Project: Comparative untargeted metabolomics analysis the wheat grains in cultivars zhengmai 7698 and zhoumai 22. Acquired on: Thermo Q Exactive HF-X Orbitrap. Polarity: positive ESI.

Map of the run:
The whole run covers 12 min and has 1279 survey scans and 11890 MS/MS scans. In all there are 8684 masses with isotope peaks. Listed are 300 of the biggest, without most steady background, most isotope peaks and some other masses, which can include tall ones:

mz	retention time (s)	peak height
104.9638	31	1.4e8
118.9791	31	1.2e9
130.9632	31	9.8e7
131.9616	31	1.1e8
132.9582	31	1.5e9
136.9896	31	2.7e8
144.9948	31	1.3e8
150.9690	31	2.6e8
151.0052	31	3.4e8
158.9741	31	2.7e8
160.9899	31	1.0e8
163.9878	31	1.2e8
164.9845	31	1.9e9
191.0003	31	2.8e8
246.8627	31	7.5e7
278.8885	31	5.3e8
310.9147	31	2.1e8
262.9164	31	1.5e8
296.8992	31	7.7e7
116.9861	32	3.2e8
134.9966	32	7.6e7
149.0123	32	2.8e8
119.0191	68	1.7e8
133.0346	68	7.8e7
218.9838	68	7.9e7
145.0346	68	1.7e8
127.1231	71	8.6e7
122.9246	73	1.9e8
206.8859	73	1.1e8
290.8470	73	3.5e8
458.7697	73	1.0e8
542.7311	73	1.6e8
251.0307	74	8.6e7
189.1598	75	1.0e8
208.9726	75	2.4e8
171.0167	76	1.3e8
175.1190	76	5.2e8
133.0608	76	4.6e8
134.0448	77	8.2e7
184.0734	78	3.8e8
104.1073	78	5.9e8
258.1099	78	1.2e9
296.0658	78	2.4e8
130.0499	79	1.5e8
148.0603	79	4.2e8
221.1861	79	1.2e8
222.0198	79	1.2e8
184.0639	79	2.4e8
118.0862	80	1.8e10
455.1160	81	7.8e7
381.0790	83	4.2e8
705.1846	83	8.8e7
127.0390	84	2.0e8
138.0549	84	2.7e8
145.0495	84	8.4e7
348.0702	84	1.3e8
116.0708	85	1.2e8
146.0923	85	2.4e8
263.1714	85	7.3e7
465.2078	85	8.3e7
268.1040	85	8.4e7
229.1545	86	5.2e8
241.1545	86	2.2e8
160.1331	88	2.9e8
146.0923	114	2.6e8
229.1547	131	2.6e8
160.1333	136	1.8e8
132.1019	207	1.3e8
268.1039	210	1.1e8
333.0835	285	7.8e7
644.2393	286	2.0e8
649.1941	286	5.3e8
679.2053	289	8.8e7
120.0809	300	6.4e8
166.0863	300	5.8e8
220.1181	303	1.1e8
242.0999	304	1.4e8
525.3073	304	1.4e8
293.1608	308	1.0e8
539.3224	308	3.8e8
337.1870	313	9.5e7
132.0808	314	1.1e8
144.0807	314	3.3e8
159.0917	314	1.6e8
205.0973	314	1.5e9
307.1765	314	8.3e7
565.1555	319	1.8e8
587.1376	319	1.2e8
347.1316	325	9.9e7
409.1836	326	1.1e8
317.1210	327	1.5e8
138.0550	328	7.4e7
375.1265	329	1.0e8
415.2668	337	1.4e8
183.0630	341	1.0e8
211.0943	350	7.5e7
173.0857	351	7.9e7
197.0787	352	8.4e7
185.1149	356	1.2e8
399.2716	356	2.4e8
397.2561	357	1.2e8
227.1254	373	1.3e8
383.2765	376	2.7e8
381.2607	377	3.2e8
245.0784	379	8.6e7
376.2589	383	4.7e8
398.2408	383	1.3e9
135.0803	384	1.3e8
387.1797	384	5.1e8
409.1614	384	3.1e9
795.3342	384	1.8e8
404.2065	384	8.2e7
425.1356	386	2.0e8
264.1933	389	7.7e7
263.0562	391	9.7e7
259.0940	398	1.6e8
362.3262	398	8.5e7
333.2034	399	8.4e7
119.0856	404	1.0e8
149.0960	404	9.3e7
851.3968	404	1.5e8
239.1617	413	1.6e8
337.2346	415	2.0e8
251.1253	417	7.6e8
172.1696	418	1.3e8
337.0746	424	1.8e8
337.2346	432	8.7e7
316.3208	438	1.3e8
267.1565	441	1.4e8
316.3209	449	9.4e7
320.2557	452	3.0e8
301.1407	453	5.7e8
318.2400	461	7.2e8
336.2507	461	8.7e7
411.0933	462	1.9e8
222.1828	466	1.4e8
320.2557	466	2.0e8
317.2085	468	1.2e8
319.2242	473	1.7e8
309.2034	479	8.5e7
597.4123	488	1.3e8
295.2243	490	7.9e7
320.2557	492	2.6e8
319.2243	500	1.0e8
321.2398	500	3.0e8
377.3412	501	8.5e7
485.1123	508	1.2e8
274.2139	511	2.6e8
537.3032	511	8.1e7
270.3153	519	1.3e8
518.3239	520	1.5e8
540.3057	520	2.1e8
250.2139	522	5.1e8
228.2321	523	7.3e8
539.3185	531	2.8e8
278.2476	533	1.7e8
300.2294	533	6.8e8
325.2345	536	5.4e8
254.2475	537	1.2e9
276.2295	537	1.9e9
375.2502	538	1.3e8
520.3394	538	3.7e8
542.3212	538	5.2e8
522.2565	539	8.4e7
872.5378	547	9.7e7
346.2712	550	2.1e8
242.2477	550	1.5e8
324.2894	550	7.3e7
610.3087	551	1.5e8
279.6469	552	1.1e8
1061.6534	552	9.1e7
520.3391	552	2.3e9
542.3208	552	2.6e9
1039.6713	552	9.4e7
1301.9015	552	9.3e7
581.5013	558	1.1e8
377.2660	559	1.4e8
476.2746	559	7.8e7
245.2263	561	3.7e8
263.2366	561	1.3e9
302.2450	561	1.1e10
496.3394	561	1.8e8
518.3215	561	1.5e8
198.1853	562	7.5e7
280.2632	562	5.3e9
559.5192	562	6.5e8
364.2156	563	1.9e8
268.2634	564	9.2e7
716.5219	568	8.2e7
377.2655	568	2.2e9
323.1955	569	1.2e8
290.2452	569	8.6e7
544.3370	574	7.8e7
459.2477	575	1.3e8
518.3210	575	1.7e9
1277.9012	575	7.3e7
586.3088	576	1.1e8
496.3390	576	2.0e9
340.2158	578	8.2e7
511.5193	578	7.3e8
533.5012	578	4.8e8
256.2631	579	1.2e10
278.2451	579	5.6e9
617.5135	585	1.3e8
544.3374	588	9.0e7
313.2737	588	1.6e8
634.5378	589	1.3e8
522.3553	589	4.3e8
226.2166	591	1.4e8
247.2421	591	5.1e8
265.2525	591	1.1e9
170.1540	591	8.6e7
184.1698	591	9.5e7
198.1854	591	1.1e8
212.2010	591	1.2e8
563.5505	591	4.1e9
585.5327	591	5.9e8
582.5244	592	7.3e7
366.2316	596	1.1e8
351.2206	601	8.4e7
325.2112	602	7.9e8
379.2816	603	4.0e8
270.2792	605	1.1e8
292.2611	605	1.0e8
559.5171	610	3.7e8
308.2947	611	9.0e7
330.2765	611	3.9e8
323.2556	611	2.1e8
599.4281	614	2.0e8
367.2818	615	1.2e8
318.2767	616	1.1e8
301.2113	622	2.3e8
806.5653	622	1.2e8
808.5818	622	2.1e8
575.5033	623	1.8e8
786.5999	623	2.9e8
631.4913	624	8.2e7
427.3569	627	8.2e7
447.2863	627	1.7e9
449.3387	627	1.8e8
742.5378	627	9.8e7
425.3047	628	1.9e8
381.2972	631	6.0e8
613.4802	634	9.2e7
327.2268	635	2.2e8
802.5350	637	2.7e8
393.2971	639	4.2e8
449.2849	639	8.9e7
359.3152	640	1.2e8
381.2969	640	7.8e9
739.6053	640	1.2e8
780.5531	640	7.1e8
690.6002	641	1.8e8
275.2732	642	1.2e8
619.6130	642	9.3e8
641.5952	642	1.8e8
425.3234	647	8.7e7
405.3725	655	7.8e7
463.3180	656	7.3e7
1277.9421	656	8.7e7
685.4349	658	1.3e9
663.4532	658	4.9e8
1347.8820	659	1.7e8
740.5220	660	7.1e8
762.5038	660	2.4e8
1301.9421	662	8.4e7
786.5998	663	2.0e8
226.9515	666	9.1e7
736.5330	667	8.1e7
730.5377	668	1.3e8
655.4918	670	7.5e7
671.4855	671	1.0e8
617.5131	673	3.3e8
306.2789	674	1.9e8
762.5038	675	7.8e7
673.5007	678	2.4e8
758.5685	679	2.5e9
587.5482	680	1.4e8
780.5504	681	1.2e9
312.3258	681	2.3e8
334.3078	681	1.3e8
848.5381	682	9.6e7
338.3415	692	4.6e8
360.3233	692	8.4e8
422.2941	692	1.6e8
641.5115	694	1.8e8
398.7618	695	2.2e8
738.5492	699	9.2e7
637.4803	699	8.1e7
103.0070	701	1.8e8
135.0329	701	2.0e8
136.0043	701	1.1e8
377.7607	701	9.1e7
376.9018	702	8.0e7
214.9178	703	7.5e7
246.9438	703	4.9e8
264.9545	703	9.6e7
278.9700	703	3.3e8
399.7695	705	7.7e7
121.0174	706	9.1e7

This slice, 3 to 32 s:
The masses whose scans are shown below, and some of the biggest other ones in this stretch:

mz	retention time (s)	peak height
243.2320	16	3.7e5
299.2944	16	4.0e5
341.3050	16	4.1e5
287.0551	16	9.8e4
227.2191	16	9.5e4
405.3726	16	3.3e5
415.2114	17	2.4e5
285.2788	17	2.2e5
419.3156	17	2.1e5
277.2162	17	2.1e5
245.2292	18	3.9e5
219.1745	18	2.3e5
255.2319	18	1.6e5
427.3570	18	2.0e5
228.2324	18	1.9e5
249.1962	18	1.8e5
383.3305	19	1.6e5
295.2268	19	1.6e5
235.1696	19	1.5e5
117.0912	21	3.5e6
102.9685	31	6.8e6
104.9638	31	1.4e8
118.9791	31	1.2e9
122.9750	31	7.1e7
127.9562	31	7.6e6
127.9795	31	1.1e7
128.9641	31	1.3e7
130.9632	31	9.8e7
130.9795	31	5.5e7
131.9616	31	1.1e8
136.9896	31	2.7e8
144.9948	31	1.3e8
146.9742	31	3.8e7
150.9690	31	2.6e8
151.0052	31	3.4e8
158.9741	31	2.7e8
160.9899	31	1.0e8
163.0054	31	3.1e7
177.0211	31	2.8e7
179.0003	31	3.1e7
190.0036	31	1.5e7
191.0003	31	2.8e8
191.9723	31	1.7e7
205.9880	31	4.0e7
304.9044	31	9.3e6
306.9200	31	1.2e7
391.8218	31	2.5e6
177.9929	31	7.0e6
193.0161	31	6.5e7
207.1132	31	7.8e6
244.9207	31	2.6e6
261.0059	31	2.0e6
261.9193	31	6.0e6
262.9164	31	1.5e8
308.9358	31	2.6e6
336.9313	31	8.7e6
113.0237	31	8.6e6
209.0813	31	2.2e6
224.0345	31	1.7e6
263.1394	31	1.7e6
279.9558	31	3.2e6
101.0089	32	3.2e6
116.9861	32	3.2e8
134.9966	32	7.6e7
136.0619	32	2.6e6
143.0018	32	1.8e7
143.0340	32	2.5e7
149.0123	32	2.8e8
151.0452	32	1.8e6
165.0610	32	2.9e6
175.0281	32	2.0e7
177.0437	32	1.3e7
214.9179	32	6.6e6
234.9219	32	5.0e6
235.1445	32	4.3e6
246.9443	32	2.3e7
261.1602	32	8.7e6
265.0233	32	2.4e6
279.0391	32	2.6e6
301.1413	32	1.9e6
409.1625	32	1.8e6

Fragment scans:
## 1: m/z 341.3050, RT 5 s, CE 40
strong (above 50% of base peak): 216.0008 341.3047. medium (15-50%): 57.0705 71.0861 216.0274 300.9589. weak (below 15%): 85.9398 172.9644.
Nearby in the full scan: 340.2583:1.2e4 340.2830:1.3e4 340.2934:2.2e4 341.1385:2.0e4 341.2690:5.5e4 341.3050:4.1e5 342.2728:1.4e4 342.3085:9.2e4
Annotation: Best ion formula, uncertain: C21H41O3+. Some main peaks are unassigned, so the spectrum may be mixed.

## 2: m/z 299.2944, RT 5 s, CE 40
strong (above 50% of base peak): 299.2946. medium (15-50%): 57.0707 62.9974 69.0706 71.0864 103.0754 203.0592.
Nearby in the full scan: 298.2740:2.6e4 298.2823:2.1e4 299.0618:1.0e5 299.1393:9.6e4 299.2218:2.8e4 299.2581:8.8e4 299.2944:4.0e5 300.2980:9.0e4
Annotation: Likely formula C19H38O2 ([M+H]+, ion C19H39O2+).
Possible structures for C19H38O2 [M+H]+ (probability):
- Methyl stearate, CCCCCCCCCCCCCCCCCC(=O)OC: 0.46
- Isopropyl palmitate, CCCCCCCCCCCCCCCC(=O)OC(C)C: 0.09
- pristanate, CC(C)CCCC(C)CCCC(C)CCCC(C)C(=O)O: 0.09
- not listed: 0.36
Annotated peaks:
- 57.0707: C4H9+
- 69.0706: C5H9+
- 71.0864: C5H11+
- 103.0754: C5H11O2+ (C14H28 lost)
- 299.2946: C19H39O2+ (precursor)

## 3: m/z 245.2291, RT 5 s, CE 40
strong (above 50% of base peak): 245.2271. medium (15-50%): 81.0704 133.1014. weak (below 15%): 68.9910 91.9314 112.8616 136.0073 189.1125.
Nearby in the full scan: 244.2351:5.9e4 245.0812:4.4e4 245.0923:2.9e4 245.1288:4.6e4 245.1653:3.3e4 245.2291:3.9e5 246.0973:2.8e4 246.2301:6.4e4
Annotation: The ion is C15H31O2+. What was isolated is the M+2 isotope of that ion.

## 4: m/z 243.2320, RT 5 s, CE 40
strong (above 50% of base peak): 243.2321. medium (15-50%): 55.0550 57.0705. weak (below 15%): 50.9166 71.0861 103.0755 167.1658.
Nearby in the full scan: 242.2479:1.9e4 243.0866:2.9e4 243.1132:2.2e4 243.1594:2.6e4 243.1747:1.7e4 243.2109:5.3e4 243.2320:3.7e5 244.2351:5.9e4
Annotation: Likely formula C15H30O2 ([M+H]+, ion C15H31O2+).
Possible structures for C15H30O2 [M+H]+ (probability):
- Methyl tetradecanoate, CCCCCCCCCCCCCC(=O)OC: 0.47
- not listed: 0.53
Annotated peaks:
- 55.0550: C4H7+ (C11H24O2 lost)
- 57.0705: C4H9+ (C11H22O2 lost)
- 71.0861: C5H11+ (C10H20O2 lost)
- 103.0755: C5H11O2+ (C10H20 lost)
- 243.2321: C15H31O2+ (precursor)

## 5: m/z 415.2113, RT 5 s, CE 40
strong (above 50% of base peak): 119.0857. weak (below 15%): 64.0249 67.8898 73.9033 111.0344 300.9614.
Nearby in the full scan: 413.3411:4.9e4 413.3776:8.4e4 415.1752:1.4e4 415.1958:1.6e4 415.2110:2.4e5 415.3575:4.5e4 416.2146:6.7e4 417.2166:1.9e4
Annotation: Tentatively Schizandrin, COc1cc2c(c(OC)c1OC)-c1c(cc(OC)c(OC)c1OC)CC(C)(O)C(C)C2 (C24H32O7, [M+H-H2O]+).
Possible structures (probability):
- Schizandrin, COc1cc2c(c(OC)c1OC)-c1c(cc(OC)c(OC)c1OC)CC(C)(O)C(C)C2 as [M+H-H2O]+: 0.53
- Dimethyldibenzylidene sorbitol, Cc1ccc(C2OC3COC(c4ccc(C)c(C)c4)OC3C(C(O)CO)O2)cc1C as [M+H]+: 0.07
- CCc1ccc(C2OC3COC(c4ccc(CC)cc4)OC3C(C(O)CO)O2)cc1 as [M+H]+: 0.03
- not listed: 0.37
Annotated peaks:
- 119.0857: C9H11+

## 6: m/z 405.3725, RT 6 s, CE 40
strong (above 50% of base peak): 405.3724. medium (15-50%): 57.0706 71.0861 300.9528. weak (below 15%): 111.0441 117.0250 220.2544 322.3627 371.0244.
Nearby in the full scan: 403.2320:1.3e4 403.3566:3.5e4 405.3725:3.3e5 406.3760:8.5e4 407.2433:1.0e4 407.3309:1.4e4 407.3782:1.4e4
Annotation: Best ion formula, uncertain: C27H49O2+. This scan alone may not settle the call.

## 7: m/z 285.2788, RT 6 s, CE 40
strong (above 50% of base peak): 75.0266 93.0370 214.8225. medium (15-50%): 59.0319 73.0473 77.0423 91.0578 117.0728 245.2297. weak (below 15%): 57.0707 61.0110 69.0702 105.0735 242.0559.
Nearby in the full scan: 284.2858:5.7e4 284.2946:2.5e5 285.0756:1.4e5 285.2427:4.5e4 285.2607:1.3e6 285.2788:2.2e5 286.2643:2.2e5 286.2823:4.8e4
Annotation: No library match. No formula scored well. By mass alone: 69.0702 C5H9+, 57.0707 C4H9+. The spectrum may be mixed.

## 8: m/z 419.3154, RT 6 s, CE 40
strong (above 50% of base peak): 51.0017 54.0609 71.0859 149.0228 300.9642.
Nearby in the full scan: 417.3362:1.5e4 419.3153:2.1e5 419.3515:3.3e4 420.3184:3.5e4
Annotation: The ion is C26H43O4+. This scan alone may not settle the call. Some main peaks are unassigned, so the spectrum may be mixed.

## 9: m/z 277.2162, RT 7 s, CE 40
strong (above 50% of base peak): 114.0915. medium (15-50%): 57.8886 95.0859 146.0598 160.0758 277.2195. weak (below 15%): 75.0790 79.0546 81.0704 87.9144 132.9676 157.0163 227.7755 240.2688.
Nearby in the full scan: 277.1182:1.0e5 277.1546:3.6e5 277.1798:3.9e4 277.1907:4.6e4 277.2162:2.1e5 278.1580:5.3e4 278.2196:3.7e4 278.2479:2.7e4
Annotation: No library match. No formula scored well. By mass alone: 95.0859 C7H11+, 81.0704 C6H9+, 79.0546 C6H7+. The spectrum may be mixed.

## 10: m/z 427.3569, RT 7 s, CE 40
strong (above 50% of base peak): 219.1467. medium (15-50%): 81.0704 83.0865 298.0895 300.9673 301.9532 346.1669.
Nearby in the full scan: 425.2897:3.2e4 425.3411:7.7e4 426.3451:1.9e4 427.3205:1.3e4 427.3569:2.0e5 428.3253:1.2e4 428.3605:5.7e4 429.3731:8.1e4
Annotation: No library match. No formula scored well. By mass alone: 83.0865 C6H11+, 81.0704 C6H9+.

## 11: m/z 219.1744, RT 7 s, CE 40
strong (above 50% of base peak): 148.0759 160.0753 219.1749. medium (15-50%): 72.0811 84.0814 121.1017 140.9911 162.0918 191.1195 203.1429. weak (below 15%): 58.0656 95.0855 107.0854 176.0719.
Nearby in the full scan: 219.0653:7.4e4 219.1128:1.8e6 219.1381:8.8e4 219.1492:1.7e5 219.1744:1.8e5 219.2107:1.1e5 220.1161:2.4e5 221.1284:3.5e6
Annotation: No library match. No formula scored well. By mass alone: 121.1017 C9H13+, 107.0854 C8H11+, 95.0855 C7H11+. The spectrum may be mixed.

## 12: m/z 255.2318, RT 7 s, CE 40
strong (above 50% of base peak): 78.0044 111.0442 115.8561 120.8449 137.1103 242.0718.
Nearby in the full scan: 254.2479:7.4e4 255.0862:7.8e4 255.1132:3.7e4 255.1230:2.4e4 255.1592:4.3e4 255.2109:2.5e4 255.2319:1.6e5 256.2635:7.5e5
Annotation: The ion is C16H31O2+. This scan alone may not settle the call. Some main peaks are unassigned, so the spectrum may be mixed. The spectrum may be mixed.

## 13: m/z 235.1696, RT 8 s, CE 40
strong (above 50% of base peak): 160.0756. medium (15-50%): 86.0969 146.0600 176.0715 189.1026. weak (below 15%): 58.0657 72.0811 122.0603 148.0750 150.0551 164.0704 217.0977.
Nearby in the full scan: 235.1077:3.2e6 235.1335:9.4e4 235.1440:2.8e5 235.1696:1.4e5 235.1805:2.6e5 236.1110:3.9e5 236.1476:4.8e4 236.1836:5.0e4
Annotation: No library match. No formula scored well. By mass alone: 86.0969 C5H12N+, 72.0811 C4H10N+, 58.0657 C3H8N+. The spectrum may be mixed.

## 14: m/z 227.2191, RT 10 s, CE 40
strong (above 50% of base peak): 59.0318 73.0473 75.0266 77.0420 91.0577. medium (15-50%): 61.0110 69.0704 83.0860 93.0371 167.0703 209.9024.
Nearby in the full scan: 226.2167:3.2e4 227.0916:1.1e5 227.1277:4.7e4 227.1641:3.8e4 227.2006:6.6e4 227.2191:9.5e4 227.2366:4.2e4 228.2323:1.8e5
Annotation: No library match. No formula scored well. The spectrum may be mixed.

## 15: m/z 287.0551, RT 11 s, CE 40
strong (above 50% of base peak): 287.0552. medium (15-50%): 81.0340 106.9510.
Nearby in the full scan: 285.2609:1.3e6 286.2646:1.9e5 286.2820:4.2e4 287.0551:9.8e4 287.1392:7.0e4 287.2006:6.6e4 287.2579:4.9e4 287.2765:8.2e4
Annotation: Best ion formula, uncertain: C15H11O6+. This scan alone may not settle the call. The spectrum may be mixed.
Annotated peaks:
- 81.0340: C5H5O+
- 287.0552: C15H11O6+ (precursor)

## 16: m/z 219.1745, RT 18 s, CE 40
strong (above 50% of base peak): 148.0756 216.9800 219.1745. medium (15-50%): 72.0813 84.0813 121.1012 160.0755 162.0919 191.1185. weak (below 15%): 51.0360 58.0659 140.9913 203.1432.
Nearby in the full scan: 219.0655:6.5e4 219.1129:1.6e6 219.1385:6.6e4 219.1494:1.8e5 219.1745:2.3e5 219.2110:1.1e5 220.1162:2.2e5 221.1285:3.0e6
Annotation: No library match. No formula scored well. By mass alone: 121.1012 C9H13+. The spectrum may be mixed.

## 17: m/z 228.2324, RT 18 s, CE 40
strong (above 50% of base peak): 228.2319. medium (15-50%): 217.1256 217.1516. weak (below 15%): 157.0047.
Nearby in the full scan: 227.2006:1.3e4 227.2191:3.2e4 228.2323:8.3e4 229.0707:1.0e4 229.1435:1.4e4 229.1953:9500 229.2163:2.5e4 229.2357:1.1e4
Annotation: Best ion formula, uncertain: C14H30NO+. This scan alone may not settle the call.

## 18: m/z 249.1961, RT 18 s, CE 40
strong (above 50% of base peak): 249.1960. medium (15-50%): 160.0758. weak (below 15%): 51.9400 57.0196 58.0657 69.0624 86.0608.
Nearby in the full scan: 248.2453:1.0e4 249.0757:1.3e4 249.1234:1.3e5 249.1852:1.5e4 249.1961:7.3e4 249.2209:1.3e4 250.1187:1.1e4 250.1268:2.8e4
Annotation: Best ion formula, uncertain: C15H25N2O+. This scan alone may not settle the call. The spectrum may be mixed.

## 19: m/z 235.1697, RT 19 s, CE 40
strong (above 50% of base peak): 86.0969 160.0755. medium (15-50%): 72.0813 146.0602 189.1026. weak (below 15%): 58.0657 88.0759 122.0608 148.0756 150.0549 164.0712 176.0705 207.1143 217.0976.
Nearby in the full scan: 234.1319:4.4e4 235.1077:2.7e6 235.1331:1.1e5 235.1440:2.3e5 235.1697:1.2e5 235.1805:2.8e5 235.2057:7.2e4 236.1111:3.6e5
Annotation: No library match. No formula scored well. By mass alone: 86.0969 C5H12N+, 72.0813 C4H10N+, 58.0657 C3H8N+. The spectrum may be mixed.

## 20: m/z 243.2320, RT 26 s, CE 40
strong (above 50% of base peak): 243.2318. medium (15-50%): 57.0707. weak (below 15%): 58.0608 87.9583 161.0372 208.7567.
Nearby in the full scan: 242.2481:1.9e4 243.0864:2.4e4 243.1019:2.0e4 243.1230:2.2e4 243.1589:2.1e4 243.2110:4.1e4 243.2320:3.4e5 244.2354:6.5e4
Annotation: Likely formula C15H30O2 ([M+H]+, ion C15H31O2+).

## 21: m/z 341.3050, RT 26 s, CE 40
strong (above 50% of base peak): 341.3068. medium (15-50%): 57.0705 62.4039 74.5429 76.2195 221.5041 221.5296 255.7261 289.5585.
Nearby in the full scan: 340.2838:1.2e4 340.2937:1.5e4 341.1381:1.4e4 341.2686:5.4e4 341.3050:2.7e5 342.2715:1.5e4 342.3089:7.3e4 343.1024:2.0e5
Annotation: The ion is C21H41O3+. This scan alone may not settle the call. Some main peaks are unassigned, so the spectrum may be mixed.

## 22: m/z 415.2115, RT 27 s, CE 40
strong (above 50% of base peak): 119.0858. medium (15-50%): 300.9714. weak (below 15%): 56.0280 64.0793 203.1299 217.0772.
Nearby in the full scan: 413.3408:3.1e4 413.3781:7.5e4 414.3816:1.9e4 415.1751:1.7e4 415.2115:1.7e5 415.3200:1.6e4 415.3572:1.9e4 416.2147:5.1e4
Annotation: Tentatively Schizandrin, COc1cc2c(c(OC)c1OC)-c1c(cc(OC)c(OC)c1OC)CC(C)(O)C(C)C2 (C24H32O7, [M+H-H2O]+).
Possible structures (probability):
- Schizandrin, COc1cc2c(c(OC)c1OC)-c1c(cc(OC)c(OC)c1OC)CC(C)(O)C(C)C2 as [M+H-H2O]+: 0.53
- Dimethyldibenzylidene sorbitol, Cc1ccc(C2OC3COC(c4ccc(C)c(C)c4)OC3C(C(O)CO)O2)cc1C as [M+H]+: 0.04
- not listed: 0.43
Annotated peaks:
- 119.0858: C9H11+

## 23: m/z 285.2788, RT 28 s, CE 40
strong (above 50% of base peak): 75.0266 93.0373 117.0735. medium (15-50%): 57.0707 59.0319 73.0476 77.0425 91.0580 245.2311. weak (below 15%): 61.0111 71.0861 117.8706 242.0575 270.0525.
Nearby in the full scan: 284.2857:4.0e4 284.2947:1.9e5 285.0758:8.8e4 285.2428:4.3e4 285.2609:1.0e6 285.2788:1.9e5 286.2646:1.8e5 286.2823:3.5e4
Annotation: Best ion formula, uncertain: C18H37O2+. The call may need more than this one scan. Some main peaks are unassigned, so the spectrum may be mixed. The spectrum may be mixed.

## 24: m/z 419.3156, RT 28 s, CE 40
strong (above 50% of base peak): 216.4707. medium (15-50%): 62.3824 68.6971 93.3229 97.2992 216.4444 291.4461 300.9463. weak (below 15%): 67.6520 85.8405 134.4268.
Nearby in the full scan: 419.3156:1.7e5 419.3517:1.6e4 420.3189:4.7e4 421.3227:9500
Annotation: The ion is C26H43O4+. This scan alone may not settle the call. Some main peaks are unassigned, so the spectrum may be mixed.

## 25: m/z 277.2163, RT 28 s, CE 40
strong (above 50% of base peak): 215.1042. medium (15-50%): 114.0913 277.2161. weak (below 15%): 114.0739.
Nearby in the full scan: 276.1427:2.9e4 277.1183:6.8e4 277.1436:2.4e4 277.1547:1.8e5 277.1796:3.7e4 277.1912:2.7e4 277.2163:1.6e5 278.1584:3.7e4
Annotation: Best ion formula, uncertain: C18H29O2+. This ion alone may not settle the call. The spectrum may be mixed.

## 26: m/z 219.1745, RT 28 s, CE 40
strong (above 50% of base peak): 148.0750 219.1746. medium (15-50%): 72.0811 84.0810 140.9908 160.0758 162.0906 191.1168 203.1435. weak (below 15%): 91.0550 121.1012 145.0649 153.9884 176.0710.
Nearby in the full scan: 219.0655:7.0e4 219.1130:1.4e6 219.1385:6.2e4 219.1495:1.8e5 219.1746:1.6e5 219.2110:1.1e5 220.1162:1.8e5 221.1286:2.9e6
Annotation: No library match. No formula scored well. By mass alone: 121.1012 C9H13+, 91.0550 C7H7+. The spectrum may be mixed.

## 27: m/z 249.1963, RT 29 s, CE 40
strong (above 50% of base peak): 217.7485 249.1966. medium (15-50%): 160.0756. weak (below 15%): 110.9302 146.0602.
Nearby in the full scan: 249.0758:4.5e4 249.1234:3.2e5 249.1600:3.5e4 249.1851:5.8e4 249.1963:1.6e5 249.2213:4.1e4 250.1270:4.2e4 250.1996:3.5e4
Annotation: Best ion formula, uncertain: C15H25N2O+. This scan alone may not settle the call. The spectrum may be mixed.

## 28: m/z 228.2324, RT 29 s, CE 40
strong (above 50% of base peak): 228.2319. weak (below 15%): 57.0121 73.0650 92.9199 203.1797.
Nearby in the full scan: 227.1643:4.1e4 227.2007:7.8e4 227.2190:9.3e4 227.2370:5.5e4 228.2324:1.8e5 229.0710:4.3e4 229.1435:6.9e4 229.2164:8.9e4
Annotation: Best ion formula, uncertain: C14H30NO+.

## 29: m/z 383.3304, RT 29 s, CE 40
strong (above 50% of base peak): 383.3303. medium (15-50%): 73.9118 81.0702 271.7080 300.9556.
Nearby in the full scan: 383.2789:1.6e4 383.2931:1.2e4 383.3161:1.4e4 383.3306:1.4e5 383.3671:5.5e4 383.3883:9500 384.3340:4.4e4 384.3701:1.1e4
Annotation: Best ion formula, uncertain: C27H43O+. This scan alone may not settle the call.

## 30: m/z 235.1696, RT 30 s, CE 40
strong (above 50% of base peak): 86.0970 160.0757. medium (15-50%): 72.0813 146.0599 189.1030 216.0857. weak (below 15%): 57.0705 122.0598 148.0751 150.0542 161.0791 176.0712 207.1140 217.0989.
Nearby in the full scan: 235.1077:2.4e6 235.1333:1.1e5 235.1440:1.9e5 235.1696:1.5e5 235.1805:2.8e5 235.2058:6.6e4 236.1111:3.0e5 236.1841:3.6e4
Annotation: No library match. No formula scored well. By mass alone: 86.0970 C5H12N+, 72.0813 C4H10N+, 57.0705 C4H9+. The spectrum may be mixed.

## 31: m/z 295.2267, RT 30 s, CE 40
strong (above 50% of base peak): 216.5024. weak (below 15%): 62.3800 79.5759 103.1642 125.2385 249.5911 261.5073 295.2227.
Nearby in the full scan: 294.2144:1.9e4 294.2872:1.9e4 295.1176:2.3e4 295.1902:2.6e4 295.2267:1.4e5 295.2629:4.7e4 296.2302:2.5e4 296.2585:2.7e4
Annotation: The ion is C18H31O3+. This scan alone may not settle the call. Some main peaks are unassigned, so the spectrum may be mixed.

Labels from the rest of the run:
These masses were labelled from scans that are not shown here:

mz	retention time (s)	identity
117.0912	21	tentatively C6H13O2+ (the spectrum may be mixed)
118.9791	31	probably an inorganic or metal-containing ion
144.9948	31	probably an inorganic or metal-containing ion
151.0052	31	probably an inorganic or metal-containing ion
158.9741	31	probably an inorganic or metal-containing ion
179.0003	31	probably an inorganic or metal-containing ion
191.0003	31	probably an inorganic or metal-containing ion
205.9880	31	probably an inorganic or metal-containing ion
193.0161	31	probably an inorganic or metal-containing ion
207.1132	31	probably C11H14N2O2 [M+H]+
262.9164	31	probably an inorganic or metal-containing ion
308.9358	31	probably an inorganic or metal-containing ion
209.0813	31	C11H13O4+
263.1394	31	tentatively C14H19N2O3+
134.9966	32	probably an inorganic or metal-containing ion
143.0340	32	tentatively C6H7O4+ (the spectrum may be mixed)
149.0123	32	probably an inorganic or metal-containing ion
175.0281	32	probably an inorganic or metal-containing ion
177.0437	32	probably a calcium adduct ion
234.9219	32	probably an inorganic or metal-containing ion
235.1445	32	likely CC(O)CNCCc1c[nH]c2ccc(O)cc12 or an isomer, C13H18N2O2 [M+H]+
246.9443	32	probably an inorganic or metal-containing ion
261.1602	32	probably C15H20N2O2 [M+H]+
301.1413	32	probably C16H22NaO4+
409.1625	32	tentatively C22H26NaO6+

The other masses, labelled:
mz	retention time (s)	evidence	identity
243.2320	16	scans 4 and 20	probably C15H30O2 [M+H]+
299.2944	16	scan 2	probably C19H38O2 [M+H]+
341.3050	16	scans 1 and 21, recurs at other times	tentatively C21H41O3+ (the spectrum may be mixed) (perhaps background, or a peak's tail)
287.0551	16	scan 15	tentatively C15H11O6+ (the spectrum may be mixed)
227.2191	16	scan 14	no label
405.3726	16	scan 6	tentatively C27H49O2+
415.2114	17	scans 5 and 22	tentatively Schizandrin, C24H32O7 [M+H-H2O]+
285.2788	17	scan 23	tentatively C18H37O2+ (the spectrum may be mixed)
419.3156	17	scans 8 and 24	probably C26H43O4+ (the spectrum may be mixed)
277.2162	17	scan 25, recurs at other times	tentatively C18H29O2+ (the spectrum may be mixed) (perhaps background, or a peak's tail)
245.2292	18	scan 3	perhaps an isotope peak of C15H31O2+
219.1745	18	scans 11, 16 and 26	no label
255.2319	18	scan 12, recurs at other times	probably C16H31O2+ (the spectrum may be mixed) (perhaps background, or a peak's tail)
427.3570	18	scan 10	no label
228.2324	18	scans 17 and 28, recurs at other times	tentatively C14H30NO+ (perhaps background, or a peak's tail)
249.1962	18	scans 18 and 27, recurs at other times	tentatively C15H25N2O+ (the spectrum may be mixed) (perhaps background, or a peak's tail)
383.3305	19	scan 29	tentatively C27H43O+
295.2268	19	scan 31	probably C18H31O3+ (the spectrum may be mixed)
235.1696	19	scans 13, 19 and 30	no label
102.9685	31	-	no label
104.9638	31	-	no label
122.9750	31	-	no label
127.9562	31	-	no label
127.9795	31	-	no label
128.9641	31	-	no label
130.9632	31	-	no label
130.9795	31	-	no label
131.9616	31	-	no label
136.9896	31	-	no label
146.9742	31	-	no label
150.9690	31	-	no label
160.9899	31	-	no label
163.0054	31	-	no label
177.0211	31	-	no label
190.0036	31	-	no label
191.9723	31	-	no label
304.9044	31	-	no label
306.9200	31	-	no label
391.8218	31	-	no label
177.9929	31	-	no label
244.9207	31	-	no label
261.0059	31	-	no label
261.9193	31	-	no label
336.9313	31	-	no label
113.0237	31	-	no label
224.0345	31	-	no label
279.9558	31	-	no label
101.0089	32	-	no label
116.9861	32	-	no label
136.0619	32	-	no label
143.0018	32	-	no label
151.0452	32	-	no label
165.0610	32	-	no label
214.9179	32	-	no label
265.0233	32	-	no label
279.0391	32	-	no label